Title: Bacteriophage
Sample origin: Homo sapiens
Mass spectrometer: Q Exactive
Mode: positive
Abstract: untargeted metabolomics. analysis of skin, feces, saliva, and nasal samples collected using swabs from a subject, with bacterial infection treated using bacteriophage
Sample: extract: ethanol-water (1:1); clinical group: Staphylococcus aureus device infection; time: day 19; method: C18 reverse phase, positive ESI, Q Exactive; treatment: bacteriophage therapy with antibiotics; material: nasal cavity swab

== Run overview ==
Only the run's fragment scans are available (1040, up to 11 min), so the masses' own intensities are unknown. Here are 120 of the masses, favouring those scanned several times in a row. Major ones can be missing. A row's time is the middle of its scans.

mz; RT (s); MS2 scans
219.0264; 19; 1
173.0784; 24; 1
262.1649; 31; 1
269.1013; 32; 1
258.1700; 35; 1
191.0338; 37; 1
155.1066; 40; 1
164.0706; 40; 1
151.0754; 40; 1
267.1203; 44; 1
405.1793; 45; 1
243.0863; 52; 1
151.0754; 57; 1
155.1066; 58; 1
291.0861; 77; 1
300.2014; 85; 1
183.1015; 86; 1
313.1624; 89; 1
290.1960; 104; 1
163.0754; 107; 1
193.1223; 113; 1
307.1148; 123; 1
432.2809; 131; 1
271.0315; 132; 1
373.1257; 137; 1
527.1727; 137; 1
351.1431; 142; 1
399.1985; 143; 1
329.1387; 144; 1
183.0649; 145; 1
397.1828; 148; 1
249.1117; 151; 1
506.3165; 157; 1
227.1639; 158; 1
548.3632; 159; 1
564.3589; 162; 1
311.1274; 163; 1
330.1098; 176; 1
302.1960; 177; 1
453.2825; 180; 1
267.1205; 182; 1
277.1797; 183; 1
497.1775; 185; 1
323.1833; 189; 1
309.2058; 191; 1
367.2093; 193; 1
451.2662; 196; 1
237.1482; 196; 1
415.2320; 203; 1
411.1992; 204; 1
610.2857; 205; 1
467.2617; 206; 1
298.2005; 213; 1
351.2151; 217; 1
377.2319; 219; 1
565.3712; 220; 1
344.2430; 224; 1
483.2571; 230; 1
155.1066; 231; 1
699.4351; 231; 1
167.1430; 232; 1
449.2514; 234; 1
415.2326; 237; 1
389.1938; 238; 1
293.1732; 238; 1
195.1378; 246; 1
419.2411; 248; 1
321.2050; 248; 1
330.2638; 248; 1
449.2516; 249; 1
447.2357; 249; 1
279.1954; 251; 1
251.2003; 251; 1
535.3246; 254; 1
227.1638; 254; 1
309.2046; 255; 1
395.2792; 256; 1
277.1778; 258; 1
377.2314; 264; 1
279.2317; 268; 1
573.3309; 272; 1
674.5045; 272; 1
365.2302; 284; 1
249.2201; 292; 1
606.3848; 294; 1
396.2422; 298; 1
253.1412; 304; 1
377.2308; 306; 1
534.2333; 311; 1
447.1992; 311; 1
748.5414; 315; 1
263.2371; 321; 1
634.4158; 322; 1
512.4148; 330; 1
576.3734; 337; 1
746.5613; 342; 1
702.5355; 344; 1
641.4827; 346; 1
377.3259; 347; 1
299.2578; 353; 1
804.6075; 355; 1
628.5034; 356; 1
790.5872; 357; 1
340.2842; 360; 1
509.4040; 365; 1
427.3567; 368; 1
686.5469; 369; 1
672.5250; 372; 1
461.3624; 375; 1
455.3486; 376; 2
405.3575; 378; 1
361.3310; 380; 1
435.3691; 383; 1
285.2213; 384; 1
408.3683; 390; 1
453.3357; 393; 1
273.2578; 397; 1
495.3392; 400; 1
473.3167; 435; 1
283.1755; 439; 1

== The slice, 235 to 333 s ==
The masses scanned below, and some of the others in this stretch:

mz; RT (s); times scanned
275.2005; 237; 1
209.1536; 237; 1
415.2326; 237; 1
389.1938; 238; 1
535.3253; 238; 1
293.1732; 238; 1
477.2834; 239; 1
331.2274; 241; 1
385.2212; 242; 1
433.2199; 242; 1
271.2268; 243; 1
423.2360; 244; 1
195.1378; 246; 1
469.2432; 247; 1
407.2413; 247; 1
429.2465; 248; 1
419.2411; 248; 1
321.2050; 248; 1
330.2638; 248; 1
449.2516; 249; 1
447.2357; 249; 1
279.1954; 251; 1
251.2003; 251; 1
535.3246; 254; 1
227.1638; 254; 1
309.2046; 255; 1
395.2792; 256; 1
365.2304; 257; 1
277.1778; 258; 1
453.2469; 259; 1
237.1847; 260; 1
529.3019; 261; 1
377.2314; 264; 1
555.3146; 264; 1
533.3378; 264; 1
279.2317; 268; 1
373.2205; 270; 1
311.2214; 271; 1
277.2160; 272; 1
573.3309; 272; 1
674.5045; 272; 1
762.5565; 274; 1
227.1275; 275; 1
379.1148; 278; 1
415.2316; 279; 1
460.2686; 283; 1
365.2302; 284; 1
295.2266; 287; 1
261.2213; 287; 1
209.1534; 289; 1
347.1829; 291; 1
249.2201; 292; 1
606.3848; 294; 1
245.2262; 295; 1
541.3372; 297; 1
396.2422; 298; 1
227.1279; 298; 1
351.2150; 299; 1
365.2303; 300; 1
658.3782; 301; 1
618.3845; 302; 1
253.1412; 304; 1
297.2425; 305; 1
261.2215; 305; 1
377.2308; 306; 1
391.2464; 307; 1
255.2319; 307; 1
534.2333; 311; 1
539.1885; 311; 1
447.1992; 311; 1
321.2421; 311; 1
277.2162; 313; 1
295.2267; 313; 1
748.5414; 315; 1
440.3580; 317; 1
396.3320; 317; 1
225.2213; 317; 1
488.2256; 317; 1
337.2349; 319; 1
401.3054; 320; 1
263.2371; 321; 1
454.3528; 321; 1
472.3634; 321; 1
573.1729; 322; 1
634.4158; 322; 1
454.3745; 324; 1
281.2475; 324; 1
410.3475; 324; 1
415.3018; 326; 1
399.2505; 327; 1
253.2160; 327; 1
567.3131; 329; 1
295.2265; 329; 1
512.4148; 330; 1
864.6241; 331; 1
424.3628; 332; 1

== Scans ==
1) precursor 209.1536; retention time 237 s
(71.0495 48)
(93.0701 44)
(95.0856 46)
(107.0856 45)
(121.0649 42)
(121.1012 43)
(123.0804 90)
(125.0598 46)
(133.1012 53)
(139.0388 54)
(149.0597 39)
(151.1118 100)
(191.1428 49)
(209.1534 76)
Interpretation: Likely formula C13H20O2 ([M+H]+, ion C13H21O2+).
Annotated peaks: 71.0495: C4H7O+; 93.0701: C7H9+; 95.0856: C7H11+; 107.0856: C8H11+; 121.0649: C8H9O+ loss of C5H12O; 121.1012: C9H13+ loss of C4H8O2; 123.0804: C8H11O+ loss of C5H10O; 125.0598: C7H9O2+ loss of C6H12; 133.1012: C10H13+ loss of C3H8O2; 151.1118: C10H15O+ loss of C3H6O; 191.1428: C13H19O+ loss of H2O; 209.1534: precursor
Ranked candidates for C13H20O2 [M+H]+: 0.11 CC(=O)C=CC12OC1(C)CCCC2(C)C; 0.09 3,5,5-trimethyl-4-(3-oxobutyl)cyclohex-2-en-1-one, CC(=O)CCC1C(C)=CC(=O)CC1(C)C; 0.80 other

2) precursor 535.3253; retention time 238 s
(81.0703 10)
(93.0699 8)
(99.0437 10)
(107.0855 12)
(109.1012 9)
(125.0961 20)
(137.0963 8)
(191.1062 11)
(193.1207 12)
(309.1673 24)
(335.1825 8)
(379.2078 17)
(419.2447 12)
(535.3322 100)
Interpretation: Low-mass fragments fit 137.0963 C9H13O+, 125.0961 C8H13O+, 109.1012 C8H13+, 107.0855 C8H11+, 99.0437 C5H7O2+, 93.0699 C7H9+, 81.0703 C6H9+.

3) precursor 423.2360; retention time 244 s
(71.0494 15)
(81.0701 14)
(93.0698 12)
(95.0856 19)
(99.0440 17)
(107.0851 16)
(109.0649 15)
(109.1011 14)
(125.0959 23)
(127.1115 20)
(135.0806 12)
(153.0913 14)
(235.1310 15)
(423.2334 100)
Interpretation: Likely formula C21H36O7 ([M+Na]+, ion C21H36NaO7+). A better scan would help confirm this.
Annotated peaks: 71.0494: C4H7O+; 81.0701: C6H9+; 93.0698: C7H9+; 95.0856: C7H11+; 99.0440: C5H7O2+; 107.0851: C8H11+; 109.0649: C7H9O+; 109.1011: C8H13+; 125.0959: C8H13O+; 127.1115: C8H15O+; 135.0806: C9H11O+; 153.0913: C9H13O2+; 235.1310: C12H20NaO3+; 423.2334: precursor

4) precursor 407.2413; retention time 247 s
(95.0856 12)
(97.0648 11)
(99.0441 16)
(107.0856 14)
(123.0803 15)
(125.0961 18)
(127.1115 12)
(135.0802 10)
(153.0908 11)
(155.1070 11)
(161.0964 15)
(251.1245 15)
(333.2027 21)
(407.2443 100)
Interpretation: Low-mass fragments fit 155.1070 C9H15O2+, 135.0802 C9H11O+, 127.1115 C8H15O+, 125.0961 C8H13O+, 123.0803 C8H11O+, 107.0856 C8H11+, 99.0441 C5H7O2+, 97.0648 C6H9O+, 95.0856 C7H11+.

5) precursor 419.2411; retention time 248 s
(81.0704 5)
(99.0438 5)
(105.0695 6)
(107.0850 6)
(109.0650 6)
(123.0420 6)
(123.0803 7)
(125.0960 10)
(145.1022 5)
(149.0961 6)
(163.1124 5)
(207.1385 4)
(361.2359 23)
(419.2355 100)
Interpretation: Low-mass fragments fit 149.0961 C10H13O+, 125.0960 C8H13O+, 123.0803 C8H11O+, 109.0650 C7H9O+, 107.0850 C8H11+, 105.0695 C8H9+, 99.0438 C5H7O2+, 81.0704 C6H9+.

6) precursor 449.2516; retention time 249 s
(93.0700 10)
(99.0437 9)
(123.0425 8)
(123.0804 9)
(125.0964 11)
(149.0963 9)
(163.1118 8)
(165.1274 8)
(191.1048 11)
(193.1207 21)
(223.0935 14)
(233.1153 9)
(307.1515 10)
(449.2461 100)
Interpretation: Low-mass fragments fit 165.1274 C11H17O+, 163.1118 C11H15O+, 149.0963 C10H13O+, 125.0964 C8H13O+, 123.0804 C8H11O+, 99.0437 C5H7O2+, 93.0700 C7H9+.

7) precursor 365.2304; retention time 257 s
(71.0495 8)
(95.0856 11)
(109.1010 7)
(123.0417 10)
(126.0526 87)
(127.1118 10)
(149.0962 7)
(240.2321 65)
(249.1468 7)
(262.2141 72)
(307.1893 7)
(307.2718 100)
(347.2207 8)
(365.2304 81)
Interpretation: Low-mass fragments fit 149.0962 C10H13O+, 127.1118 C8H15O+, 109.1010 C8H13+, 95.0856 C7H11+, 71.0495 C4H7O+.

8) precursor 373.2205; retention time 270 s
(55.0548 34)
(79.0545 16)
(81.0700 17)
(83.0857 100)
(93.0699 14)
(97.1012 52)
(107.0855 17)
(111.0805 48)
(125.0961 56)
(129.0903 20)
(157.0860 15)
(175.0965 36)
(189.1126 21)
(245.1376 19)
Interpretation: Best ion formula, uncertain: C19H33O7+.
Annotated peaks: 55.0548: C4H7+; 79.0545: C6H7+; 81.0700: C6H9+; 83.0857: C6H11+; 93.0699: C7H9+; 97.1012: C7H13+; 107.0855: C8H11+; 111.0805: C7H11O+; 125.0961: C8H13O+; 129.0903: C7H13O2+; 157.0860: C8H13O3+; 175.0965: C8H15O4+; 189.1126: C9H17O4+; 245.1376: C12H21O5+

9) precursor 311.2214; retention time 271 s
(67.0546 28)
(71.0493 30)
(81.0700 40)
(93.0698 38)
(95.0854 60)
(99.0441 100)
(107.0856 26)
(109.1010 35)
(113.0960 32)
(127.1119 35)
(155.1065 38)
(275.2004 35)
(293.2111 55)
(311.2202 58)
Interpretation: Ion formula C18H31O4+; adduct and structure open.
Annotated peaks: 67.0546: C5H7+; 71.0493: C4H7O+; 81.0700: C6H9+; 93.0698: C7H9+; 95.0854: C7H11+; 99.0441: C5H7O2+; 107.0856: C8H11+; 109.1010: C8H13+; 113.0960: C7H13O+; 127.1119: C8H15O+; 155.1065: C9H15O2+; 275.2004: C18H27O2+ loss of 2 H2O; 293.2111: C18H29O3+ loss of H2O; 311.2202: precursor

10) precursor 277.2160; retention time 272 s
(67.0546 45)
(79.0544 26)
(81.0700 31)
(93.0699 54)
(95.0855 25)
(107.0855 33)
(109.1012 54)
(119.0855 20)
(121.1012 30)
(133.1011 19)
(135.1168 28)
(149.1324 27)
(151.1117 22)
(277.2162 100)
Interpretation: Ion formula C18H29O2+; adduct and structure open. Class: Fatty Acyls.
Annotated peaks: 67.0546: C5H7+; 79.0544: C6H7+; 81.0700: C6H9+; 93.0699: C7H9+; 95.0855: C7H11+; 107.0855: C8H11+; 109.1012: C8H13+; 119.0855: C9H11+; 121.1012: C9H13+; 133.1011: C10H13+; 135.1168: C10H15+; 149.1324: C11H17+; 151.1117: C10H15O+; 277.2162: precursor

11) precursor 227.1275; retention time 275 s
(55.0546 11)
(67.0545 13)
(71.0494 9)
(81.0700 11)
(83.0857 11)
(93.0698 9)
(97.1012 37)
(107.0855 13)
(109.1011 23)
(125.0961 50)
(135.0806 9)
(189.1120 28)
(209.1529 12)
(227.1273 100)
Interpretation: Ion formula C12H19O4+; adduct and structure open. Possibly formed in the source.
Annotated peaks: 55.0546: C4H7+; 67.0545: C5H7+; 71.0494: C4H7O+; 81.0700: C6H9+; 83.0857: C6H11+; 93.0698: C7H9+; 97.1012: C7H13+; 107.0855: C8H11+; 109.1011: C8H13+; 125.0961: C8H13O+; 135.0806: C9H11O+ loss of C3H8O3; 189.1120: C9H17O4+ loss of C3H2; 227.1273: precursor

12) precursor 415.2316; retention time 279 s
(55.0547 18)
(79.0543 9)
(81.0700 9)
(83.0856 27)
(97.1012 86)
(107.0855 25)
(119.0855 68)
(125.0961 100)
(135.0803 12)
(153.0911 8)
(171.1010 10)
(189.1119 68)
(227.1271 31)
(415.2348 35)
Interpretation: Ion formula C21H35O8+; adduct and structure open.
Annotated peaks: 55.0547: C4H7+; 79.0543: C6H7+; 81.0700: C6H9+; 83.0856: C6H11+; 97.1012: C7H13+; 107.0855: C8H11+; 119.0855: C9H11+; 125.0961: C8H13O+; 135.0803: C9H11O+; 153.0911: C9H13O2+; 171.1010: C9H15O3+; 189.1119: C9H17O4+; 227.1271: C12H19O4+; 415.2348: precursor

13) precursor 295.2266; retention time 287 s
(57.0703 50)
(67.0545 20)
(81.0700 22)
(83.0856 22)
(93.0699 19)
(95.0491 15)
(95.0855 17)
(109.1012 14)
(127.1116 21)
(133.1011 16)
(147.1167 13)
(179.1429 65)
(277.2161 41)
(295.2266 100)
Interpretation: Likely formula C18H30O3 ([M+H]+, ion C18H31O3+).
Annotated peaks: 57.0703: C4H9+; 67.0545: C5H7+; 81.0700: C6H9+; 83.0856: C6H11+; 93.0699: C7H9+; 95.0491: C6H7O+; 95.0855: C7H11+; 109.1012: C8H13+; 127.1116: C8H15O+; 133.1011: C10H13+; 147.1167: C11H15+; 179.1429: C12H19O+; 277.2161: C18H29O2+ loss of H2O; 295.2266: precursor

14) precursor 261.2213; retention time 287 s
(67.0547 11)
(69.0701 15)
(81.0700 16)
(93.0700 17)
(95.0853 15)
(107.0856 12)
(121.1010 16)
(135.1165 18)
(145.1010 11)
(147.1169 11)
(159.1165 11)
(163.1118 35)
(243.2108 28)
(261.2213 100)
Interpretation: Ion formula C18H29O+; adduct and structure open.
Annotated peaks: 67.0547: C5H7+; 69.0701: C5H9+; 81.0700: C6H9+; 93.0700: C7H9+; 95.0853: C7H11+; 107.0856: C8H11+; 121.1010: C9H13+; 135.1165: C10H15+; 145.1010: C11H13+; 147.1169: C11H15+; 159.1165: C12H15+; 163.1118: C11H15O+ loss of C7H14; 243.2108: C18H27+ loss of H2O; 261.2213: precursor

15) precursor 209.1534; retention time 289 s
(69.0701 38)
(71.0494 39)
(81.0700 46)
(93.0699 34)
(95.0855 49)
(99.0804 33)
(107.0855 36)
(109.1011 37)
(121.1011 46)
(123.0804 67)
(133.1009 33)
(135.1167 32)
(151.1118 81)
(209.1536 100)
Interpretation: Ion formula C13H21O2+; adduct and structure open.
Annotated peaks: 69.0701: C5H9+; 71.0494: C4H7O+; 81.0700: C6H9+; 93.0699: C7H9+; 95.0855: C7H11+; 99.0804: C6H11O+; 107.0855: C8H11+; 109.1011: C8H13+; 121.1011: C9H13+ loss of C4H8O2; 123.0804: C8H11O+ loss of C5H10O; 133.1009: C10H13+ loss of C3H8O2; 135.1167: C10H15+ loss of C3H6O2; 151.1118: C10H15O+ loss of C3H6O; 209.1536: precursor

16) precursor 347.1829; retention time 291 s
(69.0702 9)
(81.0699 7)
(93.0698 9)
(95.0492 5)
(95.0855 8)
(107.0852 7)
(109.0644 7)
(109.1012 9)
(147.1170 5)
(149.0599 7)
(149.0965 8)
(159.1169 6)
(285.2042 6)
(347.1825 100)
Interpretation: Best ion formula, uncertain: C18H28NaO5+. Another ion of the same compound would help confirm this.
Annotated peaks: 69.0702: C5H9+; 81.0699: C6H9+; 93.0698: C7H9+; 95.0492: C6H7O+; 95.0855: C7H11+; 107.0852: C8H11+; 109.0644: C7H9O+; 109.1012: C8H13+; 147.1170: C11H15+; 149.0599: C9H9O2+; 149.0965: C10H13O+; 159.1169: C12H15+; 347.1825: precursor

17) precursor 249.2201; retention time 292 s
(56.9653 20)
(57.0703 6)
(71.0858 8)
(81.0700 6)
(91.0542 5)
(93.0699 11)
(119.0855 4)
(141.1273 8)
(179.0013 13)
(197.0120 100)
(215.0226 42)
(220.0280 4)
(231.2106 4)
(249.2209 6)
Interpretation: Low-mass fragments fit 141.1273 C9H17O+, 93.0699 C7H9+, 81.0700 C6H9+, 71.0858 C5H11+, 57.0703 C4H9+.

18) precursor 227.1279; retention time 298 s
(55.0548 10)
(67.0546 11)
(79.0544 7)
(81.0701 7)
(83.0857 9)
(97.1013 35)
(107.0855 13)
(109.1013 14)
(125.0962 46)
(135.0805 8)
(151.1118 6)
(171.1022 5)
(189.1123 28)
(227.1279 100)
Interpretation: Ion formula C12H19O4+; adduct and structure open. Possibly formed in the source.
Annotated peaks: 55.0548: C4H7+; 67.0546: C5H7+; 79.0544: C6H7+; 81.0701: C6H9+; 83.0857: C6H11+; 97.1013: C7H13+; 107.0855: C8H11+; 109.1013: C8H13+; 125.0962: C8H13O+; 135.0805: C9H11O+ loss of C3H8O3; 151.1118: C10H15O+ loss of C2H4O3; 171.1022: C9H15O3+ loss of C3H4O; 189.1123: C9H17O4+ loss of C3H2; 227.1279: precursor

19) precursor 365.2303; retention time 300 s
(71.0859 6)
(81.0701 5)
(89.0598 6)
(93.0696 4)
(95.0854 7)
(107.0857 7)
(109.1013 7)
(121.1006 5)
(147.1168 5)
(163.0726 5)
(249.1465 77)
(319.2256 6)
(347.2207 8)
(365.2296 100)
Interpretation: Best ion formula, uncertain: C19H34NaO5+. A better scan would help confirm this.
Annotated peaks: 71.0859: C5H11+; 81.0701: C6H9+; 93.0696: C7H9+; 95.0854: C7H11+; 107.0857: C8H11+; 109.1013: C8H13+; 121.1006: C9H13+; 147.1168: C11H15+; 163.0726: C8H12NaO2+; 249.1465: C13H22NaO3+; 365.2296: precursor

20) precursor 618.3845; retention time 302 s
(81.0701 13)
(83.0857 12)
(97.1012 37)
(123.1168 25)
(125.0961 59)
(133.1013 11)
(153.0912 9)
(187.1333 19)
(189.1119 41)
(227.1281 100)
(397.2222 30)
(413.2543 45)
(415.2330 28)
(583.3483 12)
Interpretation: Best ion formula, uncertain: C31H56NO11+.
Annotated peaks: 81.0701: C6H9+; 83.0857: C6H11+; 97.1012: C7H13+; 123.1168: C9H15+; 125.0961: C8H13O+; 133.1013: C10H13+; 153.0912: C9H13O2+; 187.1333: C10H19O3+; 189.1119: C9H17O4+; 227.1281: C12H19O4+; 397.2222: C21H33O7+; 413.2543: C22H37O7+; 415.2330: C21H35O8+; 583.3483: C31H51O10+ loss of H2O + NH3

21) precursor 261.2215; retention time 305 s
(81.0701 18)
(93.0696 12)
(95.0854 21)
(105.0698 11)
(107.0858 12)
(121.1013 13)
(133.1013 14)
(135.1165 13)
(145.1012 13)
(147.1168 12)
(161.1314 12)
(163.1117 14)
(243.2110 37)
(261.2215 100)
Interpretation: Ion formula C18H29O+; adduct and structure open.
Annotated peaks: 81.0701: C6H9+; 93.0696: C7H9+; 95.0854: C7H11+; 105.0698: C8H9+; 107.0858: C8H11+; 121.1013: C9H13+; 133.1013: C10H13+; 135.1165: C10H15+; 145.1012: C11H13+; 147.1168: C11H15+; 163.1117: C11H15O+ loss of C7H14; 243.2110: C18H27+ loss of H2O; 261.2215: precursor

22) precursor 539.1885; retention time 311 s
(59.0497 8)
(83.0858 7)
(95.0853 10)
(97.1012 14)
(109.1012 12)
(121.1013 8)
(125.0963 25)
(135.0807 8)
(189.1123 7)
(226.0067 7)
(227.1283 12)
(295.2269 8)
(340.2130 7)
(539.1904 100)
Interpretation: Best ion formula, uncertain: C27H32NaO10+. Another ion of the same compound would help confirm this.
Annotated peaks: 59.0497: C3H7O+; 83.0858: C6H11+; 95.0853: C7H11+; 97.1012: C7H13+; 109.1012: C8H13+; 121.1013: C9H13+; 125.0963: C8H13O+; 135.0807: C9H11O+; 189.1123: C9H17O4+; 227.1283: C12H19O4+; 539.1904: precursor

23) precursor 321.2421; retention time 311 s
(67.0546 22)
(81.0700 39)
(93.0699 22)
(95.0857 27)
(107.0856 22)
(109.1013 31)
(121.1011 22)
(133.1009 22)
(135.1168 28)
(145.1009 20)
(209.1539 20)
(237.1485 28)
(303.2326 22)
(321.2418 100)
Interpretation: Likely formula C20H32O3 ([M+H]+, ion C20H33O3+).
Annotated peaks: 67.0546: C5H7+; 81.0700: C6H9+; 93.0699: C7H9+; 95.0857: C7H11+; 107.0856: C8H11+; 109.1013: C8H13+; 121.1011: C9H13+; 133.1009: C10H13+; 135.1168: C10H15+; 145.1009: C11H13+; 209.1539: C13H21O2+; 237.1485: C14H21O3+ loss of C6H12; 303.2326: C20H31O2+ loss of H2O; 321.2418: precursor

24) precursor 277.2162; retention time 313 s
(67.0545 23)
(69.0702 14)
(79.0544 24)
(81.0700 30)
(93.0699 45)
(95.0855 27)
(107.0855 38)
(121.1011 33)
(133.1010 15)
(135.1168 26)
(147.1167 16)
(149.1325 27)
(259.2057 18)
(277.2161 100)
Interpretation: Ion formula C18H29O2+; adduct and structure open.
Annotated peaks: 67.0545: C5H7+; 69.0702: C5H9+; 79.0544: C6H7+; 81.0700: C6H9+; 93.0699: C7H9+; 95.0855: C7H11+; 107.0855: C8H11+; 121.1011: C9H13+; 133.1010: C10H13+; 135.1168: C10H15+; 147.1167: C11H15+; 149.1325: C11H17+; 259.2057: C18H27O+ loss of H2O; 277.2161: precursor

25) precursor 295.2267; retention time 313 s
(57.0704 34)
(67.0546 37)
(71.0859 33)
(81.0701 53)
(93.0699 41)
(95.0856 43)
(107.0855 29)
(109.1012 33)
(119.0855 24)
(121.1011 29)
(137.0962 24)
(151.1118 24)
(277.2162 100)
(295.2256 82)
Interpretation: Ion formula C18H31O3+; adduct and structure open.
Annotated peaks: 57.0704: C4H9+; 67.0546: C5H7+; 71.0859: C5H11+; 81.0701: C6H9+; 93.0699: C7H9+; 95.0856: C7H11+; 107.0855: C8H11+; 109.1012: C8H13+; 119.0855: C9H11+; 121.1011: C9H13+; 137.0962: C9H13O+; 151.1118: C10H15O+; 277.2162: C18H29O2+ loss of H2O; 295.2256: precursor

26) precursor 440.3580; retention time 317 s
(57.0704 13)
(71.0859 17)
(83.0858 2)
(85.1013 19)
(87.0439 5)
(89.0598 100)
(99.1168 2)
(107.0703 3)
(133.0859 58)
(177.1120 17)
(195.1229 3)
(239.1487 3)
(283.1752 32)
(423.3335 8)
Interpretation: Likely formula C22H46O7 ([M+NH4]+, ion C22H50NO7+). Class: Organooxygen compounds.
Annotated peaks: 57.0704: C4H9+; 71.0859: C5H11+; 85.1013: C6H13+; 87.0439: C4H7O2+; 89.0598: C4H9O2+; 133.0859: C6H13O3+; 177.1120: C8H17O4+; 283.1752: C12H27O7+
Ranked candidates for C22H46O7 [M+NH4]+: 0.45 CCCCCCCCCCOCCOCCOCCOCCOCCOCCO; 0.06 CC(C)CCCCCCCOCCOCCOCCOCCOCCOCCO; 0.49 other

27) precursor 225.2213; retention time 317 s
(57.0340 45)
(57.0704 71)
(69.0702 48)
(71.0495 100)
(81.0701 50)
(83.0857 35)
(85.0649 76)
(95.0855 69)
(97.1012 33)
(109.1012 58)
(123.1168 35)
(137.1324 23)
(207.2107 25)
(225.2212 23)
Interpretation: Ion formula C15H29O+; adduct and structure open.
Annotated peaks: 57.0340: C3H5O+; 57.0704: C4H9+; 69.0702: C5H9+; 71.0495: C4H7O+; 81.0701: C6H9+; 83.0857: C6H11+; 85.0649: C5H9O+; 95.0855: C7H11+; 97.1012: C7H13+; 109.1012: C8H13+; 123.1168: C9H15+; 137.1324: C10H17+ loss of C5H12O; 207.2107: C15H27+ loss of H2O; 225.2212: precursor

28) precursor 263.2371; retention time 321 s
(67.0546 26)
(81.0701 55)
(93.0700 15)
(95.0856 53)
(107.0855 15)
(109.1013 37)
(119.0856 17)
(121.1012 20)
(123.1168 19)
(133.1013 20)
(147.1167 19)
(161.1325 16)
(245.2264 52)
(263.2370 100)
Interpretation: Ion formula C18H31O+; adduct and structure open. Class: Fatty Acyls.
Annotated peaks: 67.0546: C5H7+; 81.0701: C6H9+; 93.0700: C7H9+; 95.0856: C7H11+; 107.0855: C8H11+; 109.1013: C8H13+; 119.0856: C9H11+; 121.1012: C9H13+; 123.1168: C9H15+; 133.1013: C10H13+; 147.1167: C11H15+; 161.1325: C12H17+; 245.2264: C18H29+ loss of H2O; 263.2370: precursor

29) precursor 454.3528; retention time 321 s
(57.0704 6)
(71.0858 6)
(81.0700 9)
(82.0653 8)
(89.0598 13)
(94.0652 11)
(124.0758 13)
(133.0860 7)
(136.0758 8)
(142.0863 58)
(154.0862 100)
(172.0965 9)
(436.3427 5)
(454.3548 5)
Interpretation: Best ion formula, uncertain: C26H48NO5+. Another ion of the same compound would help confirm this.
Annotated peaks: 57.0704: C4H9+; 71.0858: C5H11+; 81.0700: C6H9+; 82.0653: C5H8N+; 94.0652: C6H8N+; 124.0758: C7H10NO+; 136.0758: C8H10NO+; 142.0863: C7H12NO2+; 154.0862: C8H12NO2+; 172.0965: C8H14NO3+; 436.3427: C26H46NO4+ loss of H2O; 454.3548: precursor

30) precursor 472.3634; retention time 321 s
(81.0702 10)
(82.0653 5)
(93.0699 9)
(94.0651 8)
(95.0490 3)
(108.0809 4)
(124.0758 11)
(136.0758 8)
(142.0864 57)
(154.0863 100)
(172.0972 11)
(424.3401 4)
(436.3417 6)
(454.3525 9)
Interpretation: Tentatively the lipid Cer 26:2;O5 (C26H49NO6, [M+H]+).
Annotated peaks: 81.0702: C6H9+; 82.0653: C5H8N+; 93.0699: C7H9+; 94.0651: C6H8N+; 124.0758: C7H10NO+; 136.0758: C8H10NO+; 142.0864: C7H12NO2+; 154.0863: C8H12NO2+; 172.0972: C8H14NO3+; 436.3417: C26H46NO4+ loss of 2 H2O; 454.3525: C26H48NO5+ loss of H2O

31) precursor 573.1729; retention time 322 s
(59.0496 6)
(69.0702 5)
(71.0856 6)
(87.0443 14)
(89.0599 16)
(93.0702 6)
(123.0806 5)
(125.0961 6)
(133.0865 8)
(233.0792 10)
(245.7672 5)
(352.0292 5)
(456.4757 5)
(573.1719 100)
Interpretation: Likely formula C30H30O10 ([M+Na]+, ion C30H30NaO10+). Another ion of the same compound would help confirm this.
Annotated peaks: 59.0496: C3H7O+; 69.0702: C5H9+; 71.0856: C5H11+; 87.0443: C4H7O2+; 89.0599: C4H9O2+; 93.0702: C7H9+; 123.0806: C8H11O+; 125.0961: C8H13O+; 133.0865: C6H13O3+; 233.0792: C11H14NaO4+; 573.1719: precursor

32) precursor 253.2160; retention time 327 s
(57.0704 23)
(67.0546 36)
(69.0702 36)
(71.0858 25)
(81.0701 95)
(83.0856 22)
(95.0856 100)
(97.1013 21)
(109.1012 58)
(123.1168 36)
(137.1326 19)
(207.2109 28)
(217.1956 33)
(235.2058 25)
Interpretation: Ion formula C16H29O2+; adduct and structure open. Class: Fatty Acyls.
Annotated peaks: 57.0704: C4H9+; 67.0546: C5H7+; 69.0702: C5H9+; 71.0858: C5H11+; 81.0701: C6H9+; 83.0856: C6H11+; 95.0856: C7H11+; 97.1013: C7H13+; 109.1012: C8H13+; 123.1168: C9H15+; 137.1326: C10H17+; 207.2109: C15H27+ loss of CH2O2; 217.1956: C16H25+ loss of 2 H2O; 235.2058: C16H27O+ loss of H2O

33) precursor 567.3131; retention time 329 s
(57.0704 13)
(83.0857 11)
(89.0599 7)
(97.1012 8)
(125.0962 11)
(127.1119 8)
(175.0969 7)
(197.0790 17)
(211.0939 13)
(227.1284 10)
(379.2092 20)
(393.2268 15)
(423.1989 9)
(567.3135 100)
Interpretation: Low-mass fragments fit 127.1119 C8H15O+, 125.0962 C8H13O+, 97.1012 C7H13+, 89.0599 C4H9O2+, 83.0857 C6H11+. Ranked ion formulas (unconfirmed): C28H48NaO10+, score 0.22.

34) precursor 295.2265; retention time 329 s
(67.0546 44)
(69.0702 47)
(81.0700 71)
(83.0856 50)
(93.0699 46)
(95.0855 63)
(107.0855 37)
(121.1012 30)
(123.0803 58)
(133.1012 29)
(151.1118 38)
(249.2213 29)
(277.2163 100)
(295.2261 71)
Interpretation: Ion formula C18H31O3+; adduct and structure open.
Annotated peaks: 67.0546: C5H7+; 69.0702: C5H9+; 81.0700: C6H9+; 83.0856: C6H11+; 93.0699: C7H9+; 95.0855: C7H11+; 107.0855: C8H11+; 121.1012: C9H13+; 123.0803: C8H11O+; 133.1012: C10H13+; 151.1118: C10H15O+; 249.2213: C17H29O+ loss of CH2O2; 277.2163: C18H29O2+ loss of H2O; 295.2261: precursor

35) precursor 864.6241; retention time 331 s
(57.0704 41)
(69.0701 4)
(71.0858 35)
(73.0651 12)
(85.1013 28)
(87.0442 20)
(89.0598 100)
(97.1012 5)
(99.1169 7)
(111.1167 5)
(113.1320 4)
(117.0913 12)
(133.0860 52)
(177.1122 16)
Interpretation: Likely formula C42H86O16 ([M+NH4]+, ion C42H90NO16+). Class: Organooxygen compounds.
Annotated peaks: 57.0704: C4H9+; 69.0701: C5H9+; 71.0858: C5H11+; 73.0651: C4H9O+; 85.1013: C6H13+; 87.0442: C4H7O2+; 89.0598: C4H9O2+; 97.1012: C7H13+; 99.1169: C7H15+; 111.1167: C8H15+; 117.0913: C6H13O2+; 133.0860: C6H13O3+; 177.1122: C8H17O4+

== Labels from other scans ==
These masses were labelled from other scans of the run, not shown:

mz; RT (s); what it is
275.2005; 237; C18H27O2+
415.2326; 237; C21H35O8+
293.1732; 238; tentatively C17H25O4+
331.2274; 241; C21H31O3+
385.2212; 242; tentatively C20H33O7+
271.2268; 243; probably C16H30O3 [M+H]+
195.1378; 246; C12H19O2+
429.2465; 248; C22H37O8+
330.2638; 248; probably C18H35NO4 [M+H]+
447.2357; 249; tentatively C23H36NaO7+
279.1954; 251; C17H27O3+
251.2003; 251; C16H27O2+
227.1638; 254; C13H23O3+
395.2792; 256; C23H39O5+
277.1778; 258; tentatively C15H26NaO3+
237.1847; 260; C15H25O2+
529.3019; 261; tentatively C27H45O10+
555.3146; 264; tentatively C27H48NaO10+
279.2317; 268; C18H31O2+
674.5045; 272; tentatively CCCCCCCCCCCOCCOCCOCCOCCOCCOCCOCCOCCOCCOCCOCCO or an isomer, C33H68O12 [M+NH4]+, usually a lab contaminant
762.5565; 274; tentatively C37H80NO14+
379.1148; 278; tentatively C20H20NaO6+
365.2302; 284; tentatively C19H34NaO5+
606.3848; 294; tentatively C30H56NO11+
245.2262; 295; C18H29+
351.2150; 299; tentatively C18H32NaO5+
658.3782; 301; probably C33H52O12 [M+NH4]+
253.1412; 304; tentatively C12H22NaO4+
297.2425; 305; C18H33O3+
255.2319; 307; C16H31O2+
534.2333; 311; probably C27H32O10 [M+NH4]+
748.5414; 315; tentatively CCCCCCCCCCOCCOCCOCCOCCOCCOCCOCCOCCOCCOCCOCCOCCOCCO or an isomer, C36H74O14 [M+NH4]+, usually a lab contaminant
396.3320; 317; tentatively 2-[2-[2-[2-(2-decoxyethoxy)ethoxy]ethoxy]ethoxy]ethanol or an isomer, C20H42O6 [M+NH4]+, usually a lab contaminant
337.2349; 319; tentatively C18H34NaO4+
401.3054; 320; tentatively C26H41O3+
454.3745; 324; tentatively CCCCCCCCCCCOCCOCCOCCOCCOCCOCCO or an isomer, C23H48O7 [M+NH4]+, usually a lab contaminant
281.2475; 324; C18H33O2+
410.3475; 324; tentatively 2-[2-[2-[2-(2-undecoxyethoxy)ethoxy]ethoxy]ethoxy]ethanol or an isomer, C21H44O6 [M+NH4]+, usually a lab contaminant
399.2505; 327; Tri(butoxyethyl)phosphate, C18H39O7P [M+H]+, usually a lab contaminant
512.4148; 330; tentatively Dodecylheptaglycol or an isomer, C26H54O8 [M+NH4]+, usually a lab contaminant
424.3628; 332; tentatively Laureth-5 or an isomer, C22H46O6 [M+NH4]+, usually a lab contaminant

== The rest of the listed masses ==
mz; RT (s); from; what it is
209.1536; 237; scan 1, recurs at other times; probably C13H20O2 [M+H]+ (perhaps background, or a peak's tail)
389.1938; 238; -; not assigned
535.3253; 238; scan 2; not assigned
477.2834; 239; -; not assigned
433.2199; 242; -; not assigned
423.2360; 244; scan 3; probably C21H36O7 [M+Na]+
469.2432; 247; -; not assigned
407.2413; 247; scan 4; not assigned
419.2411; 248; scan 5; not assigned
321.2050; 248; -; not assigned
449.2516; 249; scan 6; not assigned
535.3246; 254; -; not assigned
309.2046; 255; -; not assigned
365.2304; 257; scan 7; not assigned
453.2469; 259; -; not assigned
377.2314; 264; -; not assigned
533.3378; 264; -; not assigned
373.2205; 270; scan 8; tentatively C19H33O7+
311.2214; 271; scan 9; C18H31O4+
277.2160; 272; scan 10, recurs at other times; C18H29O2+ (perhaps background, or a peak's tail)
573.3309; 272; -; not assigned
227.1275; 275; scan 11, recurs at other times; C12H19O4+ (perhaps background, or a peak's tail)
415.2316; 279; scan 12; C21H35O8+
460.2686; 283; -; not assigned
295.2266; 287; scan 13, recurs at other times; probably C18H30O3 [M+H]+ (perhaps background, or a peak's tail)
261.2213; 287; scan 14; C18H29O+
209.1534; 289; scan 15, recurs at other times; C13H21O2+ (perhaps background, or a peak's tail)
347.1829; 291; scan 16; tentatively C18H28NaO5+
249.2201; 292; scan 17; not assigned
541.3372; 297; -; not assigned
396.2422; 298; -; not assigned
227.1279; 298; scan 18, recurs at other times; C12H19O4+ (perhaps background, or a peak's tail)
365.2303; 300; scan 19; tentatively C19H34NaO5+
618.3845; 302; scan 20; tentatively C31H56NO11+
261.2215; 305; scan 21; C18H29O+
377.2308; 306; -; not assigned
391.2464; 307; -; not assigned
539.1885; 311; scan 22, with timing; probably [M+Na]+ of the molecule that gives 534.2333 (C27H32O10)
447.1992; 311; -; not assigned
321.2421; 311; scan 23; probably C20H32O3 [M+H]+
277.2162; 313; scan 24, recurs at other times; C18H29O2+ (perhaps background, or a peak's tail)
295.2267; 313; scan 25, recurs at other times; C18H31O3+ (perhaps background, or a peak's tail)
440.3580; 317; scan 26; probably C22H46O7 [M+NH4]+, in a PEG-type series, so probably a contaminant
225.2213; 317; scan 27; C15H29O+
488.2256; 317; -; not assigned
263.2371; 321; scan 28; C18H31O+
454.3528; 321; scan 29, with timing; probably [M+H-H2O]+ of the molecule that gives 472.3634 (tentatively Cer 26:2;O5)
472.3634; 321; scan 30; tentatively Cer 26:2;O5, C26H49NO6 [M+H]+
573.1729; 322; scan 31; probably C30H30O10 [M+Na]+
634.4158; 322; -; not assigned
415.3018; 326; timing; probably [M+Na]+ of the molecule that gives 410.3475 (C21H44O6), usually a lab contaminant
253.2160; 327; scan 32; C16H29O2+
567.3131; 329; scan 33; not assigned
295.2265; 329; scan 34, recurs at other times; C18H31O3+ (perhaps background, or a peak's tail)
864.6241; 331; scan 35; probably C42H86O16 [M+NH4]+, in a PEG-type series, so probably a contaminant

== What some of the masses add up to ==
- At 311 s, 2 masses probably come from one molecule, C27H32O10: 534.2333 [M+NH4]+ and 539.1885 [M+Na]+.
- At 321 s, 2 masses probably come from one molecule, tentatively Cer 26:2;O5 (C26H49NO6): 472.3634 [M+H]+ and 454.3528 [M+H-H2O]+.
- At 324 s, 2 masses probably come from one molecule, tentatively 2-[2-[2-[2-(2-undecoxyethoxy)ethoxy]ethoxy]ethoxy]ethanol or an isomer (C21H44O6), usually a lab contaminant: 410.3475 [M+NH4]+ and 415.3018 [M+Na]+.